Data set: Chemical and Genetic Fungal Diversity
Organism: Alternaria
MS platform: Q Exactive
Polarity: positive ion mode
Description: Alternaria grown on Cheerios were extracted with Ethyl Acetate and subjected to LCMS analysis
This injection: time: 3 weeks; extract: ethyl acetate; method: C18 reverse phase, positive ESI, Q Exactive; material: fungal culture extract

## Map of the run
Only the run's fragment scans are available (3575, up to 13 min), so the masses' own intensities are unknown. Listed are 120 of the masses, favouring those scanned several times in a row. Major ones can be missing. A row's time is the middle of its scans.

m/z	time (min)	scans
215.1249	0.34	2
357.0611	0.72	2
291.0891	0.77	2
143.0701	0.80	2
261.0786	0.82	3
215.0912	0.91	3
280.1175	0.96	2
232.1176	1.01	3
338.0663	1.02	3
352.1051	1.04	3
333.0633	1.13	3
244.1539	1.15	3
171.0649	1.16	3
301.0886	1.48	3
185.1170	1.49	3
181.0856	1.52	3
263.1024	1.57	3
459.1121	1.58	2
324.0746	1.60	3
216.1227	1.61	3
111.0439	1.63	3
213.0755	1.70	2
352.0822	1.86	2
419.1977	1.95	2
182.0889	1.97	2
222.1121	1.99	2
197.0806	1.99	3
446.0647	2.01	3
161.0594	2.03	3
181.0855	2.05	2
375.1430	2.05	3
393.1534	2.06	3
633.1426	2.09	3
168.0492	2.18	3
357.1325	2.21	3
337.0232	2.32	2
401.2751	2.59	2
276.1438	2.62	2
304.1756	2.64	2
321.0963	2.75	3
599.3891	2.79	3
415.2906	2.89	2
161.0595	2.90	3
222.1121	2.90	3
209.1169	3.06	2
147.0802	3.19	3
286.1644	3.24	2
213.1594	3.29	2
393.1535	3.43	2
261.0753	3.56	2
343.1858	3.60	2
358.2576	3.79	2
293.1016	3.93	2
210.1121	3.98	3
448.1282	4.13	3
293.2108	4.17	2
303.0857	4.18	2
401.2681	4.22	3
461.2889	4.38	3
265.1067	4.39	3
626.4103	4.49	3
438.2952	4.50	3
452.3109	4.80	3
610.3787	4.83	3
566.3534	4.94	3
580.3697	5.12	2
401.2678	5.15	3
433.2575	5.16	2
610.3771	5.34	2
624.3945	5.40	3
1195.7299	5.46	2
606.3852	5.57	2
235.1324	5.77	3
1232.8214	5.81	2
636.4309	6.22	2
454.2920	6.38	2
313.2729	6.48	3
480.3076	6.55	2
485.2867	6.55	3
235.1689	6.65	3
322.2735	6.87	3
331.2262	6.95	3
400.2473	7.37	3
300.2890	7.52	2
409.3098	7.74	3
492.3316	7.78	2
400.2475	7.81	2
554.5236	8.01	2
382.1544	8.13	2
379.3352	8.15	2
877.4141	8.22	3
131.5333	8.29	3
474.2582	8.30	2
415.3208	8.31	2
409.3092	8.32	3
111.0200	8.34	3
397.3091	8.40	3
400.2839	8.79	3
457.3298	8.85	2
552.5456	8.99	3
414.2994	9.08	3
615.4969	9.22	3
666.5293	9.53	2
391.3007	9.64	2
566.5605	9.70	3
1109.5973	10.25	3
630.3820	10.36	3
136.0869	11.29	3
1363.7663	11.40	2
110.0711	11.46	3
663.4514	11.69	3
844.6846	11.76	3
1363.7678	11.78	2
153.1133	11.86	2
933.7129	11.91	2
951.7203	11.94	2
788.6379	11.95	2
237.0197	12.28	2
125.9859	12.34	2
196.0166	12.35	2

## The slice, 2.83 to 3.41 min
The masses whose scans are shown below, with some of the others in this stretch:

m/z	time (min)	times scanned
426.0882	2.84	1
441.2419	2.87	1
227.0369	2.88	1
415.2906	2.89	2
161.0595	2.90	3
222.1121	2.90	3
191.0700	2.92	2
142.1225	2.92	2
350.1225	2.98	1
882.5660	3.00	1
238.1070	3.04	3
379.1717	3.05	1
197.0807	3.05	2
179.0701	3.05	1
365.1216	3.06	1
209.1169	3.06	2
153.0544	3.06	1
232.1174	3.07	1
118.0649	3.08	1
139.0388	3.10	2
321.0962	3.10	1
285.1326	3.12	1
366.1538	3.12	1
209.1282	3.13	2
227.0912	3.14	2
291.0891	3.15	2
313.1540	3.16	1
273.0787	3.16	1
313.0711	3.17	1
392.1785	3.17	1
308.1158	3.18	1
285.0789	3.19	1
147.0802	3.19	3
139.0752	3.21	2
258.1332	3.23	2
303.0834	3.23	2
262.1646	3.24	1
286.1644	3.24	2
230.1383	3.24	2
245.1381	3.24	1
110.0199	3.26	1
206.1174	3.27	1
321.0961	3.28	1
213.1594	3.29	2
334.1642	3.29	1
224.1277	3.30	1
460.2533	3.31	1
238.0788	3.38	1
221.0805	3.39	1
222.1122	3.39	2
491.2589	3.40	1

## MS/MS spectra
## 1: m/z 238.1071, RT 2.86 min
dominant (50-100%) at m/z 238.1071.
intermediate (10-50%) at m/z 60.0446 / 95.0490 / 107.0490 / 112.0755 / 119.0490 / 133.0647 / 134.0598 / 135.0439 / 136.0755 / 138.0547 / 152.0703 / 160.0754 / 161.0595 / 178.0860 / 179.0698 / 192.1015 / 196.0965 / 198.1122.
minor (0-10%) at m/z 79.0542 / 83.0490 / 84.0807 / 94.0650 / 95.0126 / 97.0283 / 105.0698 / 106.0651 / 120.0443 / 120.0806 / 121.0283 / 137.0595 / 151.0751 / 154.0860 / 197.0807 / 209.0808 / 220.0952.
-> Composition C12H16NO4+; not identified further.
Peak formulas, by exact mass: 238.1071 = C12H16NO4+ precursor; 209.0808 = C11H13O4+ loss of CH3N; 197.0807 = C10H13O4+ loss of C2H3N; 196.0965 = C10H14NO3+ loss of C2H2O; 192.1015 = C11H14NO2+ loss of CH2O2; 179.0698 = C10H11O3+ loss of C2H5NO; 178.0860 = C10H12NO2+ loss of C2H4O2; 161.0595 = C10H9O2+ loss of C2H7NO2; 160.0754 = C10H10NO+ loss of C2H6O3; 154.0860 = C8H12NO2+ loss of C4H4O2; 152.0703 = C8H10NO2+ loss of C4H6O2; 151.0751 = C9H11O2+ loss of C3H5NO2; 138.0547 = C7H8NO2+; 137.0595 = C8H9O2+; 136.0755 = C8H10NO+; 135.0439 = C8H7O2+; 134.0598 = C8H8NO+; 133.0647 = C9H9O+; 121.0283 = C7H5O2+; 120.0806 = C8H10N+; 120.0443 = C7H6NO+; 119.0490 = C8H7O+; 112.0755 = C6H10NO+; 107.0490 = C7H7O+; 106.0651 = C7H8N+; 105.0698 = C8H9+; 97.0283 = C5H5O2+; 95.0490 = C6H7O+; 95.0126 = C5H3O2+; 94.0650 = C6H8N+; 84.0807 = C5H10N+; 83.0490 = C5H7O+; 79.0542 = C6H7+; 60.0446 = C2H6NO+

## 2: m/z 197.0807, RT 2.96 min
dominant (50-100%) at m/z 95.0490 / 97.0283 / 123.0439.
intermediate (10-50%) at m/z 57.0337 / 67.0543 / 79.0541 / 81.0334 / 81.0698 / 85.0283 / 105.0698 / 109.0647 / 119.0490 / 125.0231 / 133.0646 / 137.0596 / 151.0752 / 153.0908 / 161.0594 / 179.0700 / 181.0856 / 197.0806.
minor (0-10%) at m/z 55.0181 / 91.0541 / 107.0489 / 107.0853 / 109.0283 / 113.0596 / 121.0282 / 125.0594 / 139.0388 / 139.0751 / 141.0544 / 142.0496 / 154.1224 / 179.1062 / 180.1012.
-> Composition C10H13O4+; not identified further.
Peak formulas, by exact mass: 197.0806 = C10H13O4+ precursor; 179.0700 = C10H11O3+ loss of H2O; 161.0594 = C10H9O2+ loss of 2 H2O; 153.0908 = C9H13O2+ loss of CO2; 151.0752 = C9H11O2+ loss of CH2O2; 141.0544 = C7H9O3+ loss of C3H4O; 139.0751 = C8H11O2+ loss of C2H2O2; 139.0388 = C7H7O3+ loss of C3H6O; 137.0596 = C8H9O2+ loss of C2H4O2; 133.0646 = C9H9O+ loss of CH2O2 + H2O; 125.0594 = C7H9O2+ loss of C3H4O2; 125.0231 = C6H5O3+ loss of C4H8O; 123.0439 = C7H7O2+ loss of C3H6O2; 121.0282 = C7H5O2+ loss of C3H8O2; 119.0490 = C8H7O+ loss of C2H6O3; 113.0596 = C6H9O2+ loss of C4H4O2; 109.0647 = C7H9O+ loss of C3H4O3; 109.0283 = C6H5O2+ loss of C4H8O2; 107.0853 = C8H11+ loss of C2H2O4; 107.0489 = C7H7O+ loss of C3H6O3; 105.0698 = C8H9+ loss of C2H4O4; 97.0283 = C5H5O2+; 95.0490 = C6H7O+; 91.0541 = C7H7+; 85.0283 = C4H5O2+; 81.0698 = C6H9+; 81.0334 = C5H5O+; 79.0541 = C6H7+; 67.0543 = C5H7+; 57.0337 = C3H5O+; 55.0181 = C3H3O+

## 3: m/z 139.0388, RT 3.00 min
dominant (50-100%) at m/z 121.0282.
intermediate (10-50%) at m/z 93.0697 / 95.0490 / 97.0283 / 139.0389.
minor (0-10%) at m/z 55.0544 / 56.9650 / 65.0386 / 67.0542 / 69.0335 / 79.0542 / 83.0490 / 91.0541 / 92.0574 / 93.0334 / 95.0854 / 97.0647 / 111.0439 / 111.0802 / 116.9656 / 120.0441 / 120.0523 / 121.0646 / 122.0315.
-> Composition C7H7O3+; not identified further.
Peak formulas, by exact mass: 139.0389 = C7H7O3+ precursor; 121.0282 = C7H5O2+ loss of H2O; 111.0439 = C6H7O2+ loss of CO; 97.0283 = C5H5O2+ loss of C2H2O; 95.0490 = C6H7O+ loss of CO2; 93.0334 = C6H5O+ loss of CH2O2; 83.0490 = C5H7O+ loss of C2O2; 67.0542 = C5H7+ loss of C2O3; 65.0386 = C5H5+ loss of C2H2O3

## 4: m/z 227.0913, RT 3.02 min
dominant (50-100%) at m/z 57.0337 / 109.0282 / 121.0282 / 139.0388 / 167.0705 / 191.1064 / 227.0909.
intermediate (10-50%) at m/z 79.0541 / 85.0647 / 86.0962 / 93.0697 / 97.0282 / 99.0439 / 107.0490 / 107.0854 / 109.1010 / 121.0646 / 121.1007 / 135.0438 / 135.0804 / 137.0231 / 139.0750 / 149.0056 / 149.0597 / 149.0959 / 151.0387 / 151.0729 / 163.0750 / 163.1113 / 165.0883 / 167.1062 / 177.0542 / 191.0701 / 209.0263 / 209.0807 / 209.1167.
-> Ion C11H15O5+; neutral C11H14O5, RDBE 5; structure open.
Peak formulas, by exact mass: 227.0909 = C11H15O5+ precursor; 209.0807 = C11H13O4+ loss of H2O; 191.0701 = C11H11O3+ loss of 2 H2O; 177.0542 = C10H9O3+; 167.0705 = C9H11O3+ loss of C2H4O2; 163.0750 = C10H11O2+ loss of CH2O2 + H2O; 151.0387 = C8H7O3+ loss of C3H8O2; 149.0959 = C10H13O+ loss of CH2O4; 149.0597 = C9H9O2+ loss of C2H6O3; 139.0750 = C8H11O2+ loss of C3H4O3; 139.0388 = C7H7O3+ loss of C4H8O2; 137.0231 = C7H5O3+ loss of C4H10O2; 135.0804 = C9H11O+ loss of C2H4O4; 135.0438 = C8H7O2+ loss of C3H8O3; 121.1007 = C9H13+; 121.0646 = C8H9O+; 121.0282 = C7H5O2+; 109.1010 = C8H13+; 109.0282 = C6H5O2+; 107.0854 = C8H11+; 107.0490 = C7H7O+; 99.0439 = C5H7O2+; 97.0282 = C5H5O2+; 93.0697 = C7H9+; 85.0647 = C5H9O+; 79.0541 = C6H7+; 57.0337 = C3H5O+

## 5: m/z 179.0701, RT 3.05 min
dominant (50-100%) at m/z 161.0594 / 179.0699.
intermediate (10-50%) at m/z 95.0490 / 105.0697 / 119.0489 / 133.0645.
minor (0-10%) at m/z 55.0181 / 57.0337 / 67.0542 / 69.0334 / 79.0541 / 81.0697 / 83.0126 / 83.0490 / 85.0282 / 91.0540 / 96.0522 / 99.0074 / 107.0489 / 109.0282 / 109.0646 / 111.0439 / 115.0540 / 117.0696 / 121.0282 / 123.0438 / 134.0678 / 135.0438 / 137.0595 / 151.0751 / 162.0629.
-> Composition C10H11O3+; not identified further.
Peak formulas, by exact mass: 179.0699 = C10H11O3+ precursor; 161.0594 = C10H9O2+ loss of H2O; 151.0751 = C9H11O2+ loss of CO; 137.0595 = C8H9O2+ loss of C2H2O; 135.0438 = C8H7O2+ loss of C2H4O; 133.0645 = C9H9O+ loss of CH2O2; 119.0489 = C8H7O+ loss of C2H4O2; 115.0540 = C9H7+ loss of CH2O2 + H2O; 111.0439 = C6H7O2+ loss of C4H4O; 107.0489 = C7H7O+ loss of C3H4O2; 105.0697 = C8H9+ loss of C2H2O3; 95.0490 = C6H7O+ loss of C4H4O2; 91.0540 = C7H7+ loss of C3H4O3; 85.0282 = C4H5O2+ loss of C6H6O; 79.0541 = C6H7+; 57.0337 = C3H5O+

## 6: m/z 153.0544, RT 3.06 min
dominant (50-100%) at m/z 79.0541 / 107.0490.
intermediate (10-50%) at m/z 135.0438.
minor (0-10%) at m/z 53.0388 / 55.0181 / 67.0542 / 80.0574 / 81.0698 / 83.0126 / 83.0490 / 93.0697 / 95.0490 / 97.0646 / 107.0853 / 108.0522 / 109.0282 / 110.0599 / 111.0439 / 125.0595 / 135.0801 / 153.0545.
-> Composition C8H9O3+; not identified further.
Peak formulas, by exact mass: 153.0545 = C8H9O3+ precursor; 135.0438 = C8H7O2+ loss of H2O; 125.0595 = C7H9O2+ loss of CO; 111.0439 = C6H7O2+ loss of C2H2O; 109.0282 = C6H5O2+ loss of C2H4O; 107.0490 = C7H7O+ loss of CH2O2; 95.0490 = C6H7O+ loss of C2H2O2; 83.0490 = C5H7O+ loss of C3H2O2; 81.0698 = C6H9+ loss of C2O3; 79.0541 = C6H7+ loss of C2H2O3

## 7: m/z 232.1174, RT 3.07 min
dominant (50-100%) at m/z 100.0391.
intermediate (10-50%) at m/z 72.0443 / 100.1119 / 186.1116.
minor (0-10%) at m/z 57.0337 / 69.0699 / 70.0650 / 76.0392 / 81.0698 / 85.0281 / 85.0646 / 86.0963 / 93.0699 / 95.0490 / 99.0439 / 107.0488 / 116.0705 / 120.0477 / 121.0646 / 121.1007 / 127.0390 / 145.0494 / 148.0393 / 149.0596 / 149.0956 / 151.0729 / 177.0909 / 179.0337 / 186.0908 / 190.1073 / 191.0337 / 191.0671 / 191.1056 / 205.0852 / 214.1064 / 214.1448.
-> Likely formula C10H17NO5 ([M+H]+, ion C10H18NO5+). Likely class: Carboxylic acids and derivatives.
Peak formulas, by exact mass: 190.1073 = C8H16NO4+ loss of C2H2O; 186.1116 = C9H16NO3+ loss of CH2O2; 148.0393 = C8H6NO2+; 145.0494 = C6H9O4+ loss of C4H9NO; 127.0390 = C6H7O3+; 116.0705 = C5H10NO2+; 100.1119 = C6H14N+; 100.0391 = C4H6NO2+; 99.0439 = C5H7O2+; 86.0963 = C5H12N+; 81.0698 = C6H9+; 72.0443 = C3H6NO+; 70.0650 = C4H8N+; 69.0699 = C5H9+

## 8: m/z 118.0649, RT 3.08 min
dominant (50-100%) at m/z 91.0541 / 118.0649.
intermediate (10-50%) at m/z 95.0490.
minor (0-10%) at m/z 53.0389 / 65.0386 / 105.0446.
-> Composition C8H8N+; not identified further.
Peak formulas, by exact mass: 118.0649 = C8H8N+ precursor; 91.0541 = C7H7+ loss of HCN; 53.0389 = C4H5+ loss of C4H3N

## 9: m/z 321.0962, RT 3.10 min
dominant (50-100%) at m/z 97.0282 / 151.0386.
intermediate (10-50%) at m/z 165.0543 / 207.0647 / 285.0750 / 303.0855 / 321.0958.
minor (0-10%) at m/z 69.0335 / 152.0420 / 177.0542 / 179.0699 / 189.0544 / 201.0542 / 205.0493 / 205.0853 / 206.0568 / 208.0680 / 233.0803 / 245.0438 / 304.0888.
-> Composition C16H17O7+; not identified further.
Peak formulas, by exact mass: 321.0958 = C16H17O7+ precursor; 303.0855 = C16H15O6+ loss of H2O; 285.0750 = C16H13O5+ loss of 2 H2O; 233.0803 = C13H13O4+ loss of C3H4O3; 207.0647 = C11H11O4+; 205.0493 = C11H9O4+; 165.0543 = C9H9O3+; 151.0386 = C8H7O3+; 97.0282 = C5H5O2+

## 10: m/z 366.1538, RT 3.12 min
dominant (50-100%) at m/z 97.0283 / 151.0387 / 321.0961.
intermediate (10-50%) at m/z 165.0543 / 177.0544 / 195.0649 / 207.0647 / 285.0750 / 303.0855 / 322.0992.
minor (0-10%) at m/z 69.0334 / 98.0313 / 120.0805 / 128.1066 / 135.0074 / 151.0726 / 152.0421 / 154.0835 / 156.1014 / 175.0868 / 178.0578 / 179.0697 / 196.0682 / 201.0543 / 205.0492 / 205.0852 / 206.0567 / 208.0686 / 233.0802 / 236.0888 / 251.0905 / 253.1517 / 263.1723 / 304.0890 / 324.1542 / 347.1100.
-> Likely formula C18H20O7 ([M+NH4]+, ion C18H24NO7+).
Peak formulas, by exact mass: 321.0961 = C16H17O7+ loss of C2H7N; 303.0855 = C16H15O6+; 285.0750 = C16H13O5+; 233.0802 = C13H13O4+; 207.0647 = C11H11O4+; 205.0852 = C12H13O3+; 205.0492 = C11H9O4+; 195.0649 = C10H11O4+; 177.0544 = C10H9O3+; 165.0543 = C9H9O3+; 151.0387 = C8H7O3+; 97.0283 = C5H5O2+

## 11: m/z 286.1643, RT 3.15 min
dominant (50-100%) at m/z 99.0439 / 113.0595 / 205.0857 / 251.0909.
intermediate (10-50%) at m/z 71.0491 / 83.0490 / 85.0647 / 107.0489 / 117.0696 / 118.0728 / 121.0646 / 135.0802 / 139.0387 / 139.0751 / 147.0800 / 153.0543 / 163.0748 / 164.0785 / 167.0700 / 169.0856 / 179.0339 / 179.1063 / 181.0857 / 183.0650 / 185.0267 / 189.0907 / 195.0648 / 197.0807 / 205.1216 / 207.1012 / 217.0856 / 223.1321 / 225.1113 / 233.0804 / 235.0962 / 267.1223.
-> Likely formula C14H20O5 ([M+NH4]+, ion C14H24NO5+).
Peak formulas, by exact mass: 225.1113 = C12H17O4+ loss of C2H7NO; 223.1321 = C13H19O3+ loss of CH5NO2; 207.1012 = C12H15O3+; 205.1216 = C13H17O2+; 205.0857 = C12H13O3+; 197.0807 = C10H13O4+ loss of C4H11NO; 189.0907 = C12H13O2+; 183.0650 = C9H11O4+; 181.0857 = C10H13O3+; 179.1063 = C11H15O2+; 169.0856 = C9H13O3+; 167.0700 = C9H11O3+; 153.0543 = C8H9O3+; 147.0800 = C10H11O+; 139.0751 = C8H11O2+; 139.0387 = C7H7O3+; 135.0802 = C9H11O+; 121.0646 = C8H9O+; 117.0696 = C9H9+; 113.0595 = C6H9O2+; 107.0489 = C7H7O+; 99.0439 = C5H7O2+; 85.0647 = C5H9O+; 83.0490 = C5H7O+; 71.0491 = C4H7O+

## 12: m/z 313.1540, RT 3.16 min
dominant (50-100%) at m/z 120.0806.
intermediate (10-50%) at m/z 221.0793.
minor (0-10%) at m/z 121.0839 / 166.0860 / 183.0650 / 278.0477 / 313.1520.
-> [M+H]+ of C18H20N2O3: Phe-Phe, NC(Cc1ccccc1)C(=O)NC(Cc1ccccc1)C(=O)O, or an isomer much like it. Likely class: Carboxylic acids and derivatives.
Peak formulas, by exact mass: 313.1520 = C18H21N2O3+ precursor; 166.0860 = C9H12NO2+; 120.0806 = C8H10N+

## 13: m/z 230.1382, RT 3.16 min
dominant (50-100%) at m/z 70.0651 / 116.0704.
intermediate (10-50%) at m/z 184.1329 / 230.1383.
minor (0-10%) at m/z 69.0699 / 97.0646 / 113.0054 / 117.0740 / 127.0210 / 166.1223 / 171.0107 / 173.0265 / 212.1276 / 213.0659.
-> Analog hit: 3-hydroxynonanoyl proline | CCCCCCC(O)CC(=O)N1CCCC1C(=O)O | [M+H]+ | delta -42.0470 | -C3H6. That gives C11H19NO4 ([M+H]+). Reads as C3H6 fewer (shorter chain). The link is tentative.
Peak formulas, by exact mass: 230.1383 = C11H20NO4+ precursor; 212.1276 = C11H18NO3+ loss of H2O; 184.1329 = C10H18NO2+ loss of CH2O2; 166.1223 = C10H16NO+ loss of CH2O2 + H2O; 116.0704 = C5H10NO2+; 97.0646 = C6H9O+; 70.0651 = C4H8N+; 69.0699 = C5H9+

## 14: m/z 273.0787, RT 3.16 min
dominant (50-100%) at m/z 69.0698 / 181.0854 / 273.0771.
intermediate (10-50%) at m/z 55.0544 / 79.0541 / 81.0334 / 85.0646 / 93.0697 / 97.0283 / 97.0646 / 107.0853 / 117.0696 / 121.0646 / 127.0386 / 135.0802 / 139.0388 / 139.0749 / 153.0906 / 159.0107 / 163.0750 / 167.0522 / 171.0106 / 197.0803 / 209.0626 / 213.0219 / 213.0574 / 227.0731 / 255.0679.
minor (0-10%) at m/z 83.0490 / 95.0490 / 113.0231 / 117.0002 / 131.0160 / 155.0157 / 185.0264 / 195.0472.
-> Composition C12H17O5S+; not identified further.
Peak formulas, by exact mass: 273.0771 = C12H17O5S+ precursor; 255.0679 = C12H15O4S+ loss of H2O; 227.0731 = C11H15O3S+ loss of CH2O2; 213.0574 = C10H13O3S+ loss of C2H4O2; 213.0219 = C9H9O4S+ loss of C3H8O; 209.0626 = C11H13O2S+ loss of CH2O2 + H2O; 197.0803 = C10H13O4+ loss of C2H4OS; 195.0472 = C10H11O2S+ loss of C2H6O3; 185.0264 = C8H9O3S+ loss of C4H8O2; 181.0854 = C10H13O3+ loss of C2H4O2S; 171.0106 = C7H7O3S+; 167.0522 = C9H11OS+; 163.0750 = C10H11O2+; 159.0107 = C6H7O3S+; 155.0157 = C7H7O2S+; 153.0906 = C9H13O2+; 139.0749 = C8H11O2+; 139.0388 = C7H7O3+; 135.0802 = C9H11O+; 131.0160 = C5H7O2S+; 127.0386 = C6H7O3+; 121.0646 = C8H9O+; 117.0696 = C9H9+; 117.0002 = C4H5O2S+; 113.0231 = C5H5O3+; 107.0853 = C8H11+; 97.0646 = C6H9O+; 97.0283 = C5H5O2+; 95.0490 = C6H7O+; 93.0697 = C7H9+; 85.0646 = C5H9O+; 83.0490 = C5H7O+; 81.0334 = C5H5O+; 79.0541 = C6H7+; 69.0698 = C5H9+; 55.0544 = C4H7+

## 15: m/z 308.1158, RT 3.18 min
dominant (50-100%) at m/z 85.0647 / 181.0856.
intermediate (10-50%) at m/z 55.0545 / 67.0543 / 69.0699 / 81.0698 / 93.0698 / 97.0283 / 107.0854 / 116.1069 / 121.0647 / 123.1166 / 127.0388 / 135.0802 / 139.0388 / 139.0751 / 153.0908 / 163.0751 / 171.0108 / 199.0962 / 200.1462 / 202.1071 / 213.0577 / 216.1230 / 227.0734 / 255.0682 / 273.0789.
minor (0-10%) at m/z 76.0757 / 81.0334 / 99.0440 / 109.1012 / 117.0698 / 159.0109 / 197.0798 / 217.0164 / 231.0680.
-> Composition C12H22NO6S+; not identified further.
Peak formulas, by exact mass: 273.0789 = C12H17O5S+ loss of H2O + NH3; 255.0682 = C12H15O4S+ loss of 2 H2O + NH3; 231.0680 = C10H15O4S+ loss of C2H7NO2; 227.0734 = C11H15O3S+; 216.1230 = C10H18NO4+ loss of C2H4O2S; 213.0577 = C10H13O3S+; 202.1071 = C9H16NO4+; 199.0962 = C10H15O4+; 197.0798 = C10H13O4+; 181.0856 = C10H13O3+; 163.0751 = C10H11O2+; 159.0109 = C6H7O3S+; 153.0908 = C9H13O2+; 139.0751 = C8H11O2+; 139.0388 = C7H7O3+; 135.0802 = C9H11O+; 127.0388 = C6H7O3+; 123.1166 = C9H15+; 121.0647 = C8H9O+; 117.0698 = C9H9+; 109.1012 = C8H13+; 107.0854 = C8H11+; 99.0440 = C5H7O2+; 97.0283 = C5H5O2+; 93.0698 = C7H9+; 85.0647 = C5H9O+; 81.0698 = C6H9+; 81.0334 = C5H5O+; 69.0699 = C5H9+; 67.0543 = C5H7+; 55.0545 = C4H7+

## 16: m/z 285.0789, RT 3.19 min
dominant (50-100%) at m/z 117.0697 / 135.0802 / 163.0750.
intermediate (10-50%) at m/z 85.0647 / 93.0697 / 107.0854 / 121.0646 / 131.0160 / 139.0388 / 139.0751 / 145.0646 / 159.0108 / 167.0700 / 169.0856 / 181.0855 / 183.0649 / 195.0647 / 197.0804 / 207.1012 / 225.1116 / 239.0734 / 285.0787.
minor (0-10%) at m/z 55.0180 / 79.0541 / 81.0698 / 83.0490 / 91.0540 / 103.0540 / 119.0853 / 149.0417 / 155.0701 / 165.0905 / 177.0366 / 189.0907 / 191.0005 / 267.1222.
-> Composition C13H17O5S+; not identified further.
Peak formulas, by exact mass: 285.0787 = C13H17O5S+ precursor; 239.0734 = C12H15O3S+ loss of CH2O2; 225.1116 = C12H17O4+ loss of COS; 207.1012 = C12H15O3+ loss of CH2O2S; 197.0804 = C10H13O4+ loss of C3H4OS; 195.0647 = C10H11O4+ loss of C3H6OS; 191.0005 = C6H7O5S+ loss of C7H10; 189.0907 = C12H13O2+ loss of CH4O3S; 183.0649 = C9H11O4+; 181.0855 = C10H13O3+; 177.0366 = C10H9OS+; 169.0856 = C9H13O3+; 167.0700 = C9H11O3+; 165.0905 = C10H13O2+; 163.0750 = C10H11O2+; 159.0108 = C6H7O3S+; 155.0701 = C8H11O3+; 149.0417 = C9H9S+; 145.0646 = C10H9O+; 139.0751 = C8H11O2+; 139.0388 = C7H7O3+; 135.0802 = C9H11O+; 131.0160 = C5H7O2S+; 121.0646 = C8H9O+; 119.0853 = C9H11+; 117.0697 = C9H9+; 107.0854 = C8H11+; 103.0540 = C8H7+; 93.0697 = C7H9+; 91.0540 = C7H7+; 85.0647 = C5H9O+; 83.0490 = C5H7O+; 81.0698 = C6H9+; 79.0541 = C6H7+; 55.0180 = C3H3O+

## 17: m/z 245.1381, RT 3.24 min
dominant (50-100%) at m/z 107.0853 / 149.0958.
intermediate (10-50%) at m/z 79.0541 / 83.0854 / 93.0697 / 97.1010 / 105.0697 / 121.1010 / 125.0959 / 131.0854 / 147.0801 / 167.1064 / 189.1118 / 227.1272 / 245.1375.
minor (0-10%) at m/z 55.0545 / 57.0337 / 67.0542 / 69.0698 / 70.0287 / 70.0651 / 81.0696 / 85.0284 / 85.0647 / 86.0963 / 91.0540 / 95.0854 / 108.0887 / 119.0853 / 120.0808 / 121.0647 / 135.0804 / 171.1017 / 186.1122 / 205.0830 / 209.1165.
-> Likely formula C12H20O5 ([M+H]+, ion C12H21O5+).
Peak formulas, by exact mass: 245.1375 = C12H21O5+ precursor; 227.1272 = C12H19O4+ loss of H2O; 209.1165 = C12H17O3+ loss of 2 H2O; 189.1118 = C9H17O4+ loss of C3H4O; 171.1017 = C9H15O3+ loss of C3H6O2; 167.1064 = C10H15O2+ loss of C2H6O3; 149.0958 = C10H13O+; 147.0801 = C10H11O+; 135.0804 = C9H11O+; 131.0854 = C10H11+; 125.0959 = C8H13O+; 121.1010 = C9H13+; 121.0647 = C8H9O+; 119.0853 = C9H11+; 107.0853 = C8H11+; 105.0697 = C8H9+; 97.1010 = C7H13+; 95.0854 = C7H11+; 93.0697 = C7H9+; 91.0540 = C7H7+; 85.0647 = C5H9O+; 85.0284 = C4H5O2+; 83.0854 = C6H11+; 81.0696 = C6H9+; 79.0541 = C6H7+; 69.0698 = C5H9+; 67.0542 = C5H7+; 57.0337 = C3H5O+; 55.0545 = C4H7+

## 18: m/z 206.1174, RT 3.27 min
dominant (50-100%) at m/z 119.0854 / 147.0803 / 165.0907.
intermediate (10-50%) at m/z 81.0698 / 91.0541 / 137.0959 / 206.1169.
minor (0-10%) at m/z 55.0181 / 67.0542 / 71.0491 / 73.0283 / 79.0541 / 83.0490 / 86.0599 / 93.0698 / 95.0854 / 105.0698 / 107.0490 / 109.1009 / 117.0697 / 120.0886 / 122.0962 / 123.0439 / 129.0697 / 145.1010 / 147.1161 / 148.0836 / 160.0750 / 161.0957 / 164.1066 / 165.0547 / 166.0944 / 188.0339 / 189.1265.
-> Composition C12H16NO2+; not identified further.
Peak formulas, by exact mass: 206.1169 = C12H16NO2+ precursor; 165.0907 = C10H13O2+ loss of C2H3N; 164.1066 = C10H14NO+ loss of C2H2O; 147.0803 = C10H11O+ loss of C2H5NO; 137.0959 = C9H13O+ loss of C3H3NO; 129.0697 = C10H9+ loss of C2H7NO2; 123.0439 = C7H7O2+ loss of C5H9N; 119.0854 = C9H11+ loss of C3H5NO2; 105.0698 = C8H9+; 93.0698 = C7H9+; 91.0541 = C7H7+; 81.0698 = C6H9+; 79.0541 = C6H7+; 67.0542 = C5H7+; 55.0181 = C3H3O+

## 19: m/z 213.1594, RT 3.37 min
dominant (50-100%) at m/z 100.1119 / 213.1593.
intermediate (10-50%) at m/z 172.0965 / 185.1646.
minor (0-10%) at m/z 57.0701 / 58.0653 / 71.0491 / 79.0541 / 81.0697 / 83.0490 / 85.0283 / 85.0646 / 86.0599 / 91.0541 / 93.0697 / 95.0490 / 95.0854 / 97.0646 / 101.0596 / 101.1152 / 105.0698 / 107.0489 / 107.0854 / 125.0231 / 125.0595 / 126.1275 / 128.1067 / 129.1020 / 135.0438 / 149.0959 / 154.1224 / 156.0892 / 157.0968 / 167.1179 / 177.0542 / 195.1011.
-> Likely formula C11H20N2O2 ([M+H]+, ion C11H21N2O2+). Likely class: Carboxylic acids and derivatives.
Peak formulas, by exact mass: 213.1593 = C11H21N2O2+ precursor; 185.1646 = C10H21N2O+ loss of CO; 157.0968 = C7H13N2O2+ loss of C4H8; 154.1224 = C9H16NO+ loss of C2H5NO; 126.1275 = C8H16N+ loss of C3H5NO2; 125.0595 = C7H9O2+ loss of C4H12N2; 107.0489 = C7H7O+; 100.1119 = C6H14N+; 95.0854 = C7H11+; 95.0490 = C6H7O+; 86.0599 = C4H8NO+; 83.0490 = C5H7O+; 81.0697 = C6H9+; 71.0491 = C4H7O+; 58.0653 = C3H8N+; 57.0701 = C4H9+

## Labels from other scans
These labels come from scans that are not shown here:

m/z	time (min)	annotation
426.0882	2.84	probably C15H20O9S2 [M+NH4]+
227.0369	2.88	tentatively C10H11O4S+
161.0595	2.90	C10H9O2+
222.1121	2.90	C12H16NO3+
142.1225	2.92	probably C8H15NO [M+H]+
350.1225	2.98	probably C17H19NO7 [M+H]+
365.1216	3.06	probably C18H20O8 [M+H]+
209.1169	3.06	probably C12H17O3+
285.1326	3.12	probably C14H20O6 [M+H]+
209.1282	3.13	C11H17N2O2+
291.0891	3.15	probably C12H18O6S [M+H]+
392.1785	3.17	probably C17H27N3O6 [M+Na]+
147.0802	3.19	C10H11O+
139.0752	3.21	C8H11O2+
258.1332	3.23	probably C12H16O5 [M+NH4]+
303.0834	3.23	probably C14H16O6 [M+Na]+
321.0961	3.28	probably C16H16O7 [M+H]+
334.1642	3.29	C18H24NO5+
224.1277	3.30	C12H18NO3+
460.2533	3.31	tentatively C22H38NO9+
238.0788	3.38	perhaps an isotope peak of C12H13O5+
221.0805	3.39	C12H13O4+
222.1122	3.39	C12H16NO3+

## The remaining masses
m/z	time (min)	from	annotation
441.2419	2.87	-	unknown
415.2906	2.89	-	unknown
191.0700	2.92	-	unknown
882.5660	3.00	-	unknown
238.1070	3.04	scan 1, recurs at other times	C12H16NO4+ (perhaps background, or a peak's tail)
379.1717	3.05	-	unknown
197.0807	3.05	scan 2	C10H13O4+
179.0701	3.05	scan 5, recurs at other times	C10H11O3+ (perhaps background, or a peak's tail)
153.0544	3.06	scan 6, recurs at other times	C8H9O3+ (perhaps background, or a peak's tail)
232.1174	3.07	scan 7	probably C10H17NO5 [M+H]+
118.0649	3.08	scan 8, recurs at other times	C8H8N+ (perhaps background, or a peak's tail)
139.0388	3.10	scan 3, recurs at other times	C7H7O3+ (perhaps background, or a peak's tail)
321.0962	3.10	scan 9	C16H17O7+
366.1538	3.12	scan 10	probably C18H20O7 [M+NH4]+
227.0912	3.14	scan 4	C11H15O5+
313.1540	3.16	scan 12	Phe-Phe or an isomer, C18H20N2O3 [M+H]+
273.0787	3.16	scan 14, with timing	probably [M+H-H2O]+ of the molecule that gives 291.0891 (C12H18O6S)
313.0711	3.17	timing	probably [M+Na]+ of the molecule that gives 291.0891 (C12H18O6S)
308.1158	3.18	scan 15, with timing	probably [M+NH4]+ of the molecule that gives 291.0891 (C12H18O6S)
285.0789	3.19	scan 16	C13H17O5S+
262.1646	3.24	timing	probably [M+NH4]+ of the molecule that gives 245.1381 (C12H20O5)
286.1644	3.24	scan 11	probably C14H20O5 [M+NH4]+
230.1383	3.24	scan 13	probably C11H19NO4 [M+H]+
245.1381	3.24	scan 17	probably C12H20O5 [M+H]+
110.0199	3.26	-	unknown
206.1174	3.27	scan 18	C12H16NO2+
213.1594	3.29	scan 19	probably C11H20N2O2 [M+H]+
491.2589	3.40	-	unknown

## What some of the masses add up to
- At 3.15 min, 4 masses probably come from one molecule, C12H18O6S: 291.0891 [M+H]+, 313.0711 [M+Na]+, 308.1158 [M+NH4]+ and 273.0787 [M+H-H2O]+.
- At 3.24 min, 2 masses probably come from one molecule, C12H20O5: 245.1381 [M+H]+ and 262.1646 [M+NH4]+.